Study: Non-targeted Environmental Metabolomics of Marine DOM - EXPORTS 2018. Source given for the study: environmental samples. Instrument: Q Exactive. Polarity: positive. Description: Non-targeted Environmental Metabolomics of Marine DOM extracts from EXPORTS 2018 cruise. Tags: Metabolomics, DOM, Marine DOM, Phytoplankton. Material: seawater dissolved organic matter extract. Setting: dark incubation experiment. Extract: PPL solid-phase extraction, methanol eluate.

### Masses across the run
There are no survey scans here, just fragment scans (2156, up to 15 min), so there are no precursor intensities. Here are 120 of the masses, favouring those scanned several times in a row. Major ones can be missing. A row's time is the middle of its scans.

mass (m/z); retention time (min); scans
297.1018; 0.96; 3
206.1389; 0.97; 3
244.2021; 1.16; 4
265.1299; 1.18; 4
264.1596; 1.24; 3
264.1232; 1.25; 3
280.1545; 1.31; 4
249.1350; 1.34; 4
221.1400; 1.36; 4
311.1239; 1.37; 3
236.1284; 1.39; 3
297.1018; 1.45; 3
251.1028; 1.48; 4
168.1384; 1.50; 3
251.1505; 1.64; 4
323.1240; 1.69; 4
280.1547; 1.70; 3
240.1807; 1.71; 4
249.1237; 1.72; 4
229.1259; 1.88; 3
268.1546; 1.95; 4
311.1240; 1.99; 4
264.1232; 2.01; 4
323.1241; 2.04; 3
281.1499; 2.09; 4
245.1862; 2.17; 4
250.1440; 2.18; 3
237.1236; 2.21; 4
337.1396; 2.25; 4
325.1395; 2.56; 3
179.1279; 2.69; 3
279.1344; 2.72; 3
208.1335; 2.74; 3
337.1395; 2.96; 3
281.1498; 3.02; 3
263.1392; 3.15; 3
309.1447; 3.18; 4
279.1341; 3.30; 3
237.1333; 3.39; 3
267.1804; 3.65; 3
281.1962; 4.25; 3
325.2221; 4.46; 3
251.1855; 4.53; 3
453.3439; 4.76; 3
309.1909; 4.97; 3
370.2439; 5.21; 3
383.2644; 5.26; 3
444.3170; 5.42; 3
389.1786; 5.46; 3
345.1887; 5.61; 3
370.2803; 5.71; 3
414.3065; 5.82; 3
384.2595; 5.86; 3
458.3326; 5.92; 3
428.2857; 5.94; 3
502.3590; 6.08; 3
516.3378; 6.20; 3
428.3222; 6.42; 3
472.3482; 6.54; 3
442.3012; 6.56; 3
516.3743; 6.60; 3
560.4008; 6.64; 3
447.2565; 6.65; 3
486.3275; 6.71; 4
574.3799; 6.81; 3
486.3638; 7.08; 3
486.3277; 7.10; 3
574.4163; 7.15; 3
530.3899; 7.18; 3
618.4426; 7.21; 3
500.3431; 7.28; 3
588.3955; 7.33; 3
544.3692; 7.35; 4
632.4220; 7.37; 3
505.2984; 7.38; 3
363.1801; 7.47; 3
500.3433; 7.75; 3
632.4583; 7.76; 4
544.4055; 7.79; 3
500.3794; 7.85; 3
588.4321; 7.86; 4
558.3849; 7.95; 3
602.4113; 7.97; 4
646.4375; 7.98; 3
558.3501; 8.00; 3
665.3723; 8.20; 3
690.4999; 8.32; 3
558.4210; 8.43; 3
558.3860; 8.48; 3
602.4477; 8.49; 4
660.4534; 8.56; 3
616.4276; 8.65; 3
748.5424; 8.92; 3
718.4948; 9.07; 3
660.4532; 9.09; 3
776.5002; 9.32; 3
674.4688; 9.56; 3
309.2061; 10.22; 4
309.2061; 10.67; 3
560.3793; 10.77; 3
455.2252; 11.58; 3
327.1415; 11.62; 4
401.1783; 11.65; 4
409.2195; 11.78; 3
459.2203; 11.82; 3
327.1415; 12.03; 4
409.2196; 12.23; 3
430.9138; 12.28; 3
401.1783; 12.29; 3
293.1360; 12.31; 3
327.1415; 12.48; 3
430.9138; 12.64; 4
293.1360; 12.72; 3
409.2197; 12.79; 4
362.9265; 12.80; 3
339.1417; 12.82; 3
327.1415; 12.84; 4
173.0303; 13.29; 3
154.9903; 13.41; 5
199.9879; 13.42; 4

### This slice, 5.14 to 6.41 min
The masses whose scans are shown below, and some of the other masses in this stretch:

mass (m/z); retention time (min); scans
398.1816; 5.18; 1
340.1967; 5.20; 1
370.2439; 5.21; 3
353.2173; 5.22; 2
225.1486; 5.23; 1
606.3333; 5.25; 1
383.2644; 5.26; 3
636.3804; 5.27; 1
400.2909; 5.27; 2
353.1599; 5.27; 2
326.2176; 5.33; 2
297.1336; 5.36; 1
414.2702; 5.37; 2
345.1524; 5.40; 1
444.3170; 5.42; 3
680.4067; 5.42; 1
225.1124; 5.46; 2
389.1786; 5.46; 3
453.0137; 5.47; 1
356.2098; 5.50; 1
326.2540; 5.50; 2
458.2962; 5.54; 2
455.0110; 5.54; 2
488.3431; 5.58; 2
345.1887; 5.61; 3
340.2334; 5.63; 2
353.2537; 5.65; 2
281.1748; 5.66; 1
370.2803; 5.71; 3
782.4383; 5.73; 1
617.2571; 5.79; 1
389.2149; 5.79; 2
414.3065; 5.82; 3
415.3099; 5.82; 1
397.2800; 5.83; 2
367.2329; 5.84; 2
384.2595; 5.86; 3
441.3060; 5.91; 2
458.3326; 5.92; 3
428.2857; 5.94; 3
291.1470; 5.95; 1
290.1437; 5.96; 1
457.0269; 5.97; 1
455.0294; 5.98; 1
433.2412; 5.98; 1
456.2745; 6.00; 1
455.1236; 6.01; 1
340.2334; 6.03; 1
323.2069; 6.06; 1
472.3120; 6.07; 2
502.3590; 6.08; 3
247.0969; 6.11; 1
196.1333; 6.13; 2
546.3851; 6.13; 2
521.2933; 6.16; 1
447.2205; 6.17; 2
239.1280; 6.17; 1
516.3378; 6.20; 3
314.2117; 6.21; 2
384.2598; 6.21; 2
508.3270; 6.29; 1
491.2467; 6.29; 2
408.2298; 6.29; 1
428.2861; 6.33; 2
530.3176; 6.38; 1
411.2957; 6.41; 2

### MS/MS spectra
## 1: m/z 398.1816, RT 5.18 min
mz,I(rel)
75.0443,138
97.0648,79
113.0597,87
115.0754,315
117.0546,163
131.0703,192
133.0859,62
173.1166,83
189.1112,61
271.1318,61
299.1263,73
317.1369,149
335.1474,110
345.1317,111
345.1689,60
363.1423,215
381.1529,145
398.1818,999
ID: Likely formula C19H24O8 ([M+NH4]+, ion C19H28NO8+).

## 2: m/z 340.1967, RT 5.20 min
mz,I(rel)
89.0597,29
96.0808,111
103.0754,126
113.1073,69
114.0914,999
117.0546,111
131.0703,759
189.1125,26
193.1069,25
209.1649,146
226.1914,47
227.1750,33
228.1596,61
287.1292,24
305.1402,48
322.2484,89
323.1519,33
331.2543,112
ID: Tentative composition C14H30NO8+.
Annotated peaks:
- 103.0754 = C5H11O2+
- 117.0546 = C5H9O3+
- 131.0703 = C6H11O3+
- 228.1596 = C12H22NO3+

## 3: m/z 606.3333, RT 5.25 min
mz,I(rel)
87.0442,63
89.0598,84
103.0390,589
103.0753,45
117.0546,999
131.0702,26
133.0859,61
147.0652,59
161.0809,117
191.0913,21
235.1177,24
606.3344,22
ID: Likely COC(=O)COCCOCCOCCOCCOCCOCCOCCOCCOCCOCCOCC(=O)O (C25H48O15, [M+NH4]+). Likely class: Carboxylic acids and derivatives.
Annotated peaks:
- 87.0442 = C4H7O2+
- 89.0598 = C4H9O2+
- 103.0390 = C4H7O3+
- 103.0753 = C5H11O2+
- 117.0546 = C5H9O3+ (*CCOCC(=O)OC)
- 133.0859 = C6H13O3+
- 147.0652 = C6H11O4+
- 161.0809 = C7H13O4+ (*CCOCCOCC(=O)OC)
- 606.3344 = precursor
Possible structures for C25H48O15 [M+NH4]+ (probability):
- COC(=O)COCCOCCOCCOCCOCCOCCOCCOCCOCCOCCOCC(=O)O 71%
- none of these 29%

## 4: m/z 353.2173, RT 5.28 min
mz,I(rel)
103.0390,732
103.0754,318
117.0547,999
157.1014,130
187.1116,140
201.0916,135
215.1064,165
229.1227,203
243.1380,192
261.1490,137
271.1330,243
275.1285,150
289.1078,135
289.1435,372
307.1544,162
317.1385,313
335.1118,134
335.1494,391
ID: Likely formula C16H32O8 ([M+H]+, ion C16H33O8+).

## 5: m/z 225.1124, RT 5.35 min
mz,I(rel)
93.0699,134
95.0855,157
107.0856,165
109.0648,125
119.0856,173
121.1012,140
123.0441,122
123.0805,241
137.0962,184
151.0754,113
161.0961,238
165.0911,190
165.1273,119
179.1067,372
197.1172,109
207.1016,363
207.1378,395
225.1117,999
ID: Likely formula C12H16O4 ([M+H]+, ion C12H17O4+).
Annotated peaks:
- 93.0699 = C7H9+ loss of C5H8O4
- 95.0855 = C7H11+ loss of C5H6O4
- 107.0856 = C8H11+ loss of C4H6O4
- 109.0648 = C7H9O+ loss of C5H8O3
- 119.0856 = C9H11+ loss of C3H6O4
- 121.1012 = C9H13+ loss of C3H4O4
- 123.0441 = C7H7O2+ loss of C5H10O2
- 123.0805 = C8H11O+ loss of C4H6O3
- 137.0962 = C9H13O+ loss of C3H4O3
- 151.0754 = C9H11O2+ loss of C3H6O2
- 161.0961 = C11H13O+ loss of CH2O2 + H2O
- 165.0911 = C10H13O2+ loss of C2H4O2
- 179.1067 = C11H15O2+ loss of CH2O2
- 197.1172 = C11H17O3+ loss of CO
- 207.1016 = C12H15O3+ loss of H2O
- 225.1117 = precursor

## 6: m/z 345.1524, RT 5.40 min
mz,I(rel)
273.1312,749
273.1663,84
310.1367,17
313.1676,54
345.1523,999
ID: Tentative composition C14H26NaO8+.
Annotated peaks:
- 273.1312 = C11H22NaO6+ loss of C3H4O2
- 345.1523 = precursor

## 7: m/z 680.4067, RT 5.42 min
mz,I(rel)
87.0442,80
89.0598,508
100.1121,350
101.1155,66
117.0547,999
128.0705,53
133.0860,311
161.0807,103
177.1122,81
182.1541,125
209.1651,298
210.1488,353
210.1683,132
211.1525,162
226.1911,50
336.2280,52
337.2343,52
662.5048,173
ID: Tentative composition C29H62NO16+.
Annotated peaks:
- 87.0442 = C4H7O2+
- 89.0598 = C4H9O2+
- 117.0547 = C5H9O3+
- 133.0860 = C6H13O3+
- 161.0807 = C7H13O4+
- 177.1122 = C8H17O4+
- 182.1541 = C11H20NO+
- 210.1488 = C12H20NO2+

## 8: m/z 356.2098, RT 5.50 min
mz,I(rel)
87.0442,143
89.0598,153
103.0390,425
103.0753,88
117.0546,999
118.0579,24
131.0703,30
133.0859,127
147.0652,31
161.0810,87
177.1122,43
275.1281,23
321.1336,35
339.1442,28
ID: Candidate ion formulas, none certain: C15H34NO6S+ 0.13. Fragments with one fitting formula: 133.0859 C6H13O3+, 117.0546 C5H9O3+, 103.0753 C5H11O2+, 103.0390 C4H7O3+, 89.0598 C4H9O2+, 87.0442 C4H7O2+. Commonly read as 89.0598 (polyethylene glycol unit), though other structures fit.

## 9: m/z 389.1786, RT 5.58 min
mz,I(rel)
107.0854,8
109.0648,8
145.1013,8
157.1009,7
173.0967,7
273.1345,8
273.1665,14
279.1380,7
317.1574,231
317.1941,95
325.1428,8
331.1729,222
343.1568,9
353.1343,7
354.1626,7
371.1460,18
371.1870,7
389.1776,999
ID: Likely formula C16H30O9 ([M+Na]+, ion C16H30NaO9+).
Annotated peaks:
- 273.1665 = C12H26NaO5+ loss of C4H4O4
- 317.1574 = C13H26NaO7+ loss of C3H4O2
- 317.1941 = C14H30NaO6+ loss of C2O3
- 331.1729 = C14H28NaO7+ loss of C2H2O2
- 389.1776 = precursor

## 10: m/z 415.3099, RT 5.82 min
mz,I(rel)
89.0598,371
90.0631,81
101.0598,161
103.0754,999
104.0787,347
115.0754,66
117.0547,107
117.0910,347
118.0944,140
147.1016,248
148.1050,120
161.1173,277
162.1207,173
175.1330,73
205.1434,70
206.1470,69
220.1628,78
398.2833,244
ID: Likely formula C19H40O8 ([M+NH4]+, ion C19H44NO8+). Likely class: Organooxygen compounds. What was isolated is the M+1 isotope of that ion.

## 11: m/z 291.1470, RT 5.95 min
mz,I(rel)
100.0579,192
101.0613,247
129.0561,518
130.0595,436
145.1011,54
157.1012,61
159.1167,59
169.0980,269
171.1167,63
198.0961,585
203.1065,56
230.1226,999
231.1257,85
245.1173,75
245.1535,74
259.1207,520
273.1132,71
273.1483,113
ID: Neutral losses: CH4O to 259.1207. Fragments with one fitting formula: 171.1167 C13H15+, 159.1167 C12H15+, 157.1012 C12H13+, 145.1011 C11H13+.

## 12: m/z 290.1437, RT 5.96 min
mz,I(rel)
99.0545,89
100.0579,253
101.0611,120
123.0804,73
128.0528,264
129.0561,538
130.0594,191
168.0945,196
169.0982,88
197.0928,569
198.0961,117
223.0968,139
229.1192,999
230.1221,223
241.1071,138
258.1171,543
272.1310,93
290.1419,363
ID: Neutral losses: CH4O to 258.1171. Fragments with one fitting formula: 123.0804 C8H11O+.

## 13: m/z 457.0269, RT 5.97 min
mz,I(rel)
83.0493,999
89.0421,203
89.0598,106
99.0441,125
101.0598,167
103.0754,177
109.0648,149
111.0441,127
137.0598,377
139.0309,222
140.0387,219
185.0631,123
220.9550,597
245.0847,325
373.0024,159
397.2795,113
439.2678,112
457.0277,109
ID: Fragments with one fitting formula: 111.0441 C6H7O2+, 109.0648 C7H9O+, 103.0754 C5H11O2+, 101.0598 C5H9O2+, 99.0441 C5H7O2+, 89.0598 C4H9O2+, 83.0493 C5H7O+.

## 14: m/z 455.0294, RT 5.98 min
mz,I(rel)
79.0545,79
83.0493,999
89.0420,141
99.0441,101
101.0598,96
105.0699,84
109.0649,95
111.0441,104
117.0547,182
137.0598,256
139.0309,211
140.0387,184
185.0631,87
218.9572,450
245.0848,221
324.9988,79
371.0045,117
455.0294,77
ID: Fragments with one fitting formula: 117.0547 C5H9O3+, 111.0441 C6H7O2+, 109.0649 C7H9O+, 105.0699 C8H9+, 101.0598 C5H9O2+, 99.0441 C5H7O2+, 83.0493 C5H7O+, 79.0545 C6H7+.

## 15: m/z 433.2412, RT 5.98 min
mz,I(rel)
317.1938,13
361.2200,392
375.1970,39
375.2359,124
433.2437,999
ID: Candidate ion formulas, none certain: C19H38NaO9+ 0.49; C25H37O4S+ 0.21.

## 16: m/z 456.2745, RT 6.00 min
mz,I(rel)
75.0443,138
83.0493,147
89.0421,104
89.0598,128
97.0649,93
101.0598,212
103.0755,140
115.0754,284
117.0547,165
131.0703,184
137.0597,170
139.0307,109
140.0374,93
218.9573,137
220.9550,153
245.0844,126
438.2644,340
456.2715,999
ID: Neutral losses: H2O to 438.2644. Fragments with one fitting formula: 131.0703 C6H11O3+, 117.0547 C5H9O3+, 115.0754 C6H11O2+, 103.0755 C5H11O2+, 101.0598 C5H9O2+, 97.0649 C6H9O+, 89.0598 C4H9O2+, 83.0493 C5H7O+, 75.0443 C3H7O2+. Commonly read as 89.0598 (polyethylene glycol unit), though other structures fit.

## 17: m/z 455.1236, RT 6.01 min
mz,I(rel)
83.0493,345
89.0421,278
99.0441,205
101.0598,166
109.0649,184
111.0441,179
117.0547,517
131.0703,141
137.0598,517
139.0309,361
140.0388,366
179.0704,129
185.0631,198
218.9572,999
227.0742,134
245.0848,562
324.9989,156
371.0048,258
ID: Fragments with one fitting formula: 131.0703 C6H11O3+, 117.0547 C5H9O3+, 111.0441 C6H7O2+, 109.0649 C7H9O+, 101.0598 C5H9O2+, 99.0441 C5H7O2+, 83.0493 C5H7O+.

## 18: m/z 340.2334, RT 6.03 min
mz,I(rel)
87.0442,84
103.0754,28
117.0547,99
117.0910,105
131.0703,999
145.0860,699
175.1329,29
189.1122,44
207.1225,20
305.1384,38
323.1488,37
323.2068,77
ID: Likely formula C15H30O7 ([M+NH4]+, ion C15H34NO7+). A better scan would help confirm this.
Annotated peaks:
- 87.0442 = C4H7O2+
- 117.0547 = C5H9O3+
- 117.0910 = C6H13O2+
- 131.0703 = C6H11O3+
- 145.0860 = C7H13O3+
- 323.2068 = C15H31O7+ loss of NH3

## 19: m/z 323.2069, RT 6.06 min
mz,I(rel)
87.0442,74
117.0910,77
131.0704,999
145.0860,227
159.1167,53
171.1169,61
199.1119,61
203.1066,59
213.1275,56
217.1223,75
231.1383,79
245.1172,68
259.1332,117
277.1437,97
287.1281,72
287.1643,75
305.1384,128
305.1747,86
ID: Appears at about the same time as scan 18, and the two masses fit one molecule, C15H30O7, as [M+NH4]+ there and [M+H]+ here. Going by this scan only: Candidate ion formulas, none certain: C15H31O7+ 0.10. Fragments with one fitting formula: 145.0860 C7H13O3+, 131.0704 C6H11O3+, 117.0910 C6H13O2+, 87.0442 C4H7O2+.

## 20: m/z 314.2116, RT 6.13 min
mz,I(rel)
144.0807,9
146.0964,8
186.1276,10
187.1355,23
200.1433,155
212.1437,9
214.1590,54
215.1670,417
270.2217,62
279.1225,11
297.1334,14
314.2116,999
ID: Composition C20H28NO2+; not identified further. A better scan would help confirm this.
Annotated peaks:
- 200.1433 = C14H18N+ loss of C6H10O2
- 214.1590 = C15H20N+ loss of C5H8O2
- 215.1670 = C15H21N+•
- 270.2217 = C19H28N+ loss of CO2
- 314.2116 = precursor

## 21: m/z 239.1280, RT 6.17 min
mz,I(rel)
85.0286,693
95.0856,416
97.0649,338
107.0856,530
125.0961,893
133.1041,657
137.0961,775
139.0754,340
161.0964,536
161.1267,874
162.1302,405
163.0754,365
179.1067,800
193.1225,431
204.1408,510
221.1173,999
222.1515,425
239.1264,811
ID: Neutral losses: H2O to 221.1173, CH2O2 to 193.1225, C2H4O2 to 179.1067, C5H8O4 to 107.0856. Fragments with one fitting formula: 137.0961 C9H13O+, 125.0961 C8H13O+, 107.0856 C8H11+, 97.0649 C6H9O+, 95.0856 C7H11+, 85.0286 C4H5O2+.

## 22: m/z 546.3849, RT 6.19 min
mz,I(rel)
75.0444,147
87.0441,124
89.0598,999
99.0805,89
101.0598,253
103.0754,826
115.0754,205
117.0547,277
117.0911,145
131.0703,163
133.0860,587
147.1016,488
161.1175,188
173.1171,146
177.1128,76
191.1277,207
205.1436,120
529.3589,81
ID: Tentative composition C25H56NO11+.
Annotated peaks:
- 75.0444 = C3H7O2+
- 87.0441 = C4H7O2+
- 89.0598 = C4H9O2+
- 99.0805 = C6H11O+
- 101.0598 = C5H9O2+
- 103.0754 = C5H11O2+
- 115.0754 = C6H11O2+
- 117.0547 = C5H9O3+
- 117.0911 = C6H13O2+
- 131.0703 = C6H11O3+
- 133.0860 = C6H13O3+
- 147.1016 = C7H15O3+
- 161.1175 = C8H17O3+
- 173.1171 = C9H17O3+
- 177.1128 = C8H17O4+
- 191.1277 = C9H19O4+
- 205.1436 = C10H21O4+
- 529.3589 = C25H53O11+ loss of NH3
Possible structures for C25H52O11 [M+NH4]+ (probability):
- CCCCOCCOCCOCCOCCOCCOCCOCCOCCOCCOCCOC 24%
- none of these 76%

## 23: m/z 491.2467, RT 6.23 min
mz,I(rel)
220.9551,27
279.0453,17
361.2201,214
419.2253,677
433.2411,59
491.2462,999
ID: Likely formula C21H40O11 ([M+Na]+, ion C21H40NaO11+). Likely class: Carboxylic acids and derivatives. This ion alone may not settle the call.
Annotated peaks:
- 361.2201 = C16H34NaO7+ loss of C5H6O4
- 419.2253 = C18H36NaO9+ loss of C3H4O2
- 433.2411 = C19H38NaO9+ loss of C2H2O2
- 491.2462 = precursor

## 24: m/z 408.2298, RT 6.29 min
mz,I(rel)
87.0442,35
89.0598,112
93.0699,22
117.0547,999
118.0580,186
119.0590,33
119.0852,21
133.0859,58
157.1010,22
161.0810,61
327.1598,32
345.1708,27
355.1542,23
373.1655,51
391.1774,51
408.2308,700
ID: Candidate ion formulas, none certain: C22H35NO4P+ 0.10. Fragments with one fitting formula: 161.0810 C7H13O4+, 133.0859 C6H13O3+, 117.0547 C5H9O3+, 89.0598 C4H9O2+.

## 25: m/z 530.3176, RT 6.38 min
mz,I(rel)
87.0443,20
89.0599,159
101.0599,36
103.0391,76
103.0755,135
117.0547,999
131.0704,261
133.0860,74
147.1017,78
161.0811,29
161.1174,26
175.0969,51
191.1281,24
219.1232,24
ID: Likely formula C23H44O12 ([M+NH4]+, ion C23H48NO12+). Likely class: Carboxylic acids and derivatives.
Annotated peaks:
- 89.0599 = C4H9O2+
- 103.0391 = C4H7O3+
- 103.0755 = C5H11O2+
- 117.0547 = C5H9O3+
- 131.0704 = C6H11O3+
- 133.0860 = C6H13O3+
- 147.1017 = C7H15O3+
- 175.0969 = C8H15O4+
Possible structures (probability):
- COC(=O)COCCOCCOCCOCCOCCOCCOCCOCC(=O)OC(C)(C)C as [M+NH4]+ 16%
- CCOC(=O)CCOCCOCCOCCOCCOCCOCCOCCOCCC(=O)OC as [M+NH4]+ 8%
- NCCOCCOCCOCCOCCOCCOCCOCCOCCOCCOCCC(=O)O as [M+H]+ 6%
- COC(=O)COCCOCCOCCOCCOCCOCCOCCOCCOCCOCCN as [M+H]+ 5%
- C=COCCOCCOCCOCCOCCOCCOCCOCCOCCOCC(=O)OC as [M+NH4]+ 3%
- none of these 62%

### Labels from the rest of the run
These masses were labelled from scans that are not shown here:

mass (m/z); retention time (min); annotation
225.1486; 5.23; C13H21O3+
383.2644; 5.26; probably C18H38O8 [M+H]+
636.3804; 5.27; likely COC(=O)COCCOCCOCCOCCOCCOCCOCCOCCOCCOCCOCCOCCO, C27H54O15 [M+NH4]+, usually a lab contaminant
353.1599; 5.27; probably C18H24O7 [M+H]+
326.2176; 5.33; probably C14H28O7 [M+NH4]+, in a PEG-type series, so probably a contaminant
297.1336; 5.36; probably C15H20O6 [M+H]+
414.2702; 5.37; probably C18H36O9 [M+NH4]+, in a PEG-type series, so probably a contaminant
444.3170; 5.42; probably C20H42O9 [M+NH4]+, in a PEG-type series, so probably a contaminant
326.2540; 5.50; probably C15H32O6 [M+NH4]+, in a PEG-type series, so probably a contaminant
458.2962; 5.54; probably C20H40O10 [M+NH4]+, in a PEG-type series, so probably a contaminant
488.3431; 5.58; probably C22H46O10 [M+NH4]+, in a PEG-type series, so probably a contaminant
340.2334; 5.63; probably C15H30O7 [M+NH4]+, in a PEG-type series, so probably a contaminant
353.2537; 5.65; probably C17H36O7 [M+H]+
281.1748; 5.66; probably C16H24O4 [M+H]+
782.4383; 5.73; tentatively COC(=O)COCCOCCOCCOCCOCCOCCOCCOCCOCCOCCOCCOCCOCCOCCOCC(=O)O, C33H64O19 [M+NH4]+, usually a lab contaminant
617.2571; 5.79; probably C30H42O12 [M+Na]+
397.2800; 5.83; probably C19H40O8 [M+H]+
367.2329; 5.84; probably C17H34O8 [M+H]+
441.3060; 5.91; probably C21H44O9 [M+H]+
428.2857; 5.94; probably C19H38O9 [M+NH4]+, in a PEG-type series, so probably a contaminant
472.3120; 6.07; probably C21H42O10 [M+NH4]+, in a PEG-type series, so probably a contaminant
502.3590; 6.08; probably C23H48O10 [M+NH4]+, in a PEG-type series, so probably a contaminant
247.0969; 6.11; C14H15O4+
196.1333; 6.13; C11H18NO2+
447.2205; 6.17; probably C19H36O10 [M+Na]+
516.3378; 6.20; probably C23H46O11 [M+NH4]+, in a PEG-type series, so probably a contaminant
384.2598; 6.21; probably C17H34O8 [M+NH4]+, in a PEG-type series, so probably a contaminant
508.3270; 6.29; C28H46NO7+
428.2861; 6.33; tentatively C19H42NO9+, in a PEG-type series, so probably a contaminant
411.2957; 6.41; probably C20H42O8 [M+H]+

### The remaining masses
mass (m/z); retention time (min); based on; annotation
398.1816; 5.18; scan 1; probably C19H24O8 [M+NH4]+
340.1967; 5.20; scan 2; tentatively C14H30NO8+
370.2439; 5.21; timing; probably [M+NH4]+ of the molecule that gives 353.2173 (C16H32O8)
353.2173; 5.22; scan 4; probably C16H32O8 [M+H]+
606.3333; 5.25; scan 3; likely COC(=O)COCCOCCOCCOCCOCCOCCOCCOCCOCCOCCOCC(=O)O, C25H48O15 [M+NH4]+, usually a lab contaminant
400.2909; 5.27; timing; probably [M+NH4]+ of the molecule that gives 383.2644 (C18H38O8)
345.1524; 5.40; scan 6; tentatively C14H26NaO8+
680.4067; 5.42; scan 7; tentatively C29H62NO16+, in a PEG-type series, so probably a contaminant
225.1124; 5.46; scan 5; probably C12H16O4 [M+H]+
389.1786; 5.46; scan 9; probably C16H30O9 [M+Na]+
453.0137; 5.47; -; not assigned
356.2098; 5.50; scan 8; not assigned
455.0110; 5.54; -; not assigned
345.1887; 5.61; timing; probably [M+Na]+ of the molecule that gives 340.2334 (C15H30O7), in a PEG-type series, so probably a contaminant
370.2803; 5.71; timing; probably [M+NH4]+ of the molecule that gives 353.2537 (C17H36O7)
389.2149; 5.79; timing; probably [M+Na]+ of the molecule that gives 367.2329 (C17H34O8)
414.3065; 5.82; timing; probably [M+NH4]+ of the molecule that gives 397.2800 (C19H40O8)
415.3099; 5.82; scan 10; perhaps an isotope peak of C19H44NO8+
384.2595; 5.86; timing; probably [M+NH4]+ of the molecule that gives 367.2329 (C17H34O8)
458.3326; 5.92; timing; probably [M+NH4]+ of the molecule that gives 441.3060 (C21H44O9)
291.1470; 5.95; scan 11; not assigned
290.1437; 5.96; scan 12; not assigned
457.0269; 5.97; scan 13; not assigned
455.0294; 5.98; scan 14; not assigned
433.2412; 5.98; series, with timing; probably [M+Na]+ of the molecule that gives 428.2857 (C19H38O9), in a PEG-type series, so probably a contaminant
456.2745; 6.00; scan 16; not assigned
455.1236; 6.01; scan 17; not assigned
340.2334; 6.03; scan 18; probably C15H30O7 [M+NH4]+, in a PEG-type series, so probably a contaminant
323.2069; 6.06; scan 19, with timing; probably [M+H]+ of the molecule that gives 340.2334 (C15H30O7), in a PEG-type series, so probably a contaminant
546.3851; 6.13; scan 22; tentatively C25H56NO11+, in a PEG-type series, so probably a contaminant
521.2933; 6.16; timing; probably [M+Na]+ of the molecule that gives 516.3378 (C23H46O11), in a PEG-type series, so probably a contaminant
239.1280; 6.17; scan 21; not assigned
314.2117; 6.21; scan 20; probably C20H28NO2+
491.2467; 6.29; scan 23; probably C21H40O11 [M+Na]+
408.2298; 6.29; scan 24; not assigned
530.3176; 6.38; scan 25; probably C23H44O12 [M+NH4]+

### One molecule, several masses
- At 5.22 min, 2 masses probably come from one molecule, C16H32O8: 353.2173 [M+H]+ and 370.2439 [M+NH4]+.
- At 5.26 min, 2 masses probably come from one molecule, C18H38O8: 383.2644 [M+H]+ and 400.2909 [M+NH4]+.
- At 5.63 min, 2 masses probably come from one molecule, C15H30O7, in a PEG-type series, so probably a contaminant: 340.2334 [M+NH4]+ and 345.1887 [M+Na]+.
- At 5.65 min, 2 masses probably come from one molecule, C17H36O7: 353.2537 [M+H]+ and 370.2803 [M+NH4]+.
- At 5.83 min, 2 masses probably come from one molecule, C19H40O8: 397.2800 [M+H]+ and 414.3065 [M+NH4]+.
- At 5.84 min, 3 masses probably come from one molecule, C17H34O8: 367.2329 [M+H]+, 389.2149 [M+Na]+ and 384.2595 [M+NH4]+.
- At 5.91 min, 2 masses probably come from one molecule, C21H44O9: 441.3060 [M+H]+ and 458.3326 [M+NH4]+.
- At 5.94 min, 2 masses probably come from one molecule, C19H38O9, in a PEG-type series, so probably a contaminant: 428.2857 [M+NH4]+ and 433.2412 [M+Na]+.
- At 6.03 min, 2 masses probably come from one molecule, C15H30O7, in a PEG-type series, so probably a contaminant: 340.2334 [M+NH4]+ and 323.2069 [M+H]+.
- At 6.20 min, 2 masses probably come from one molecule, C23H46O11, in a PEG-type series, so probably a contaminant: 516.3378 [M+NH4]+ and 521.2933 [M+Na]+.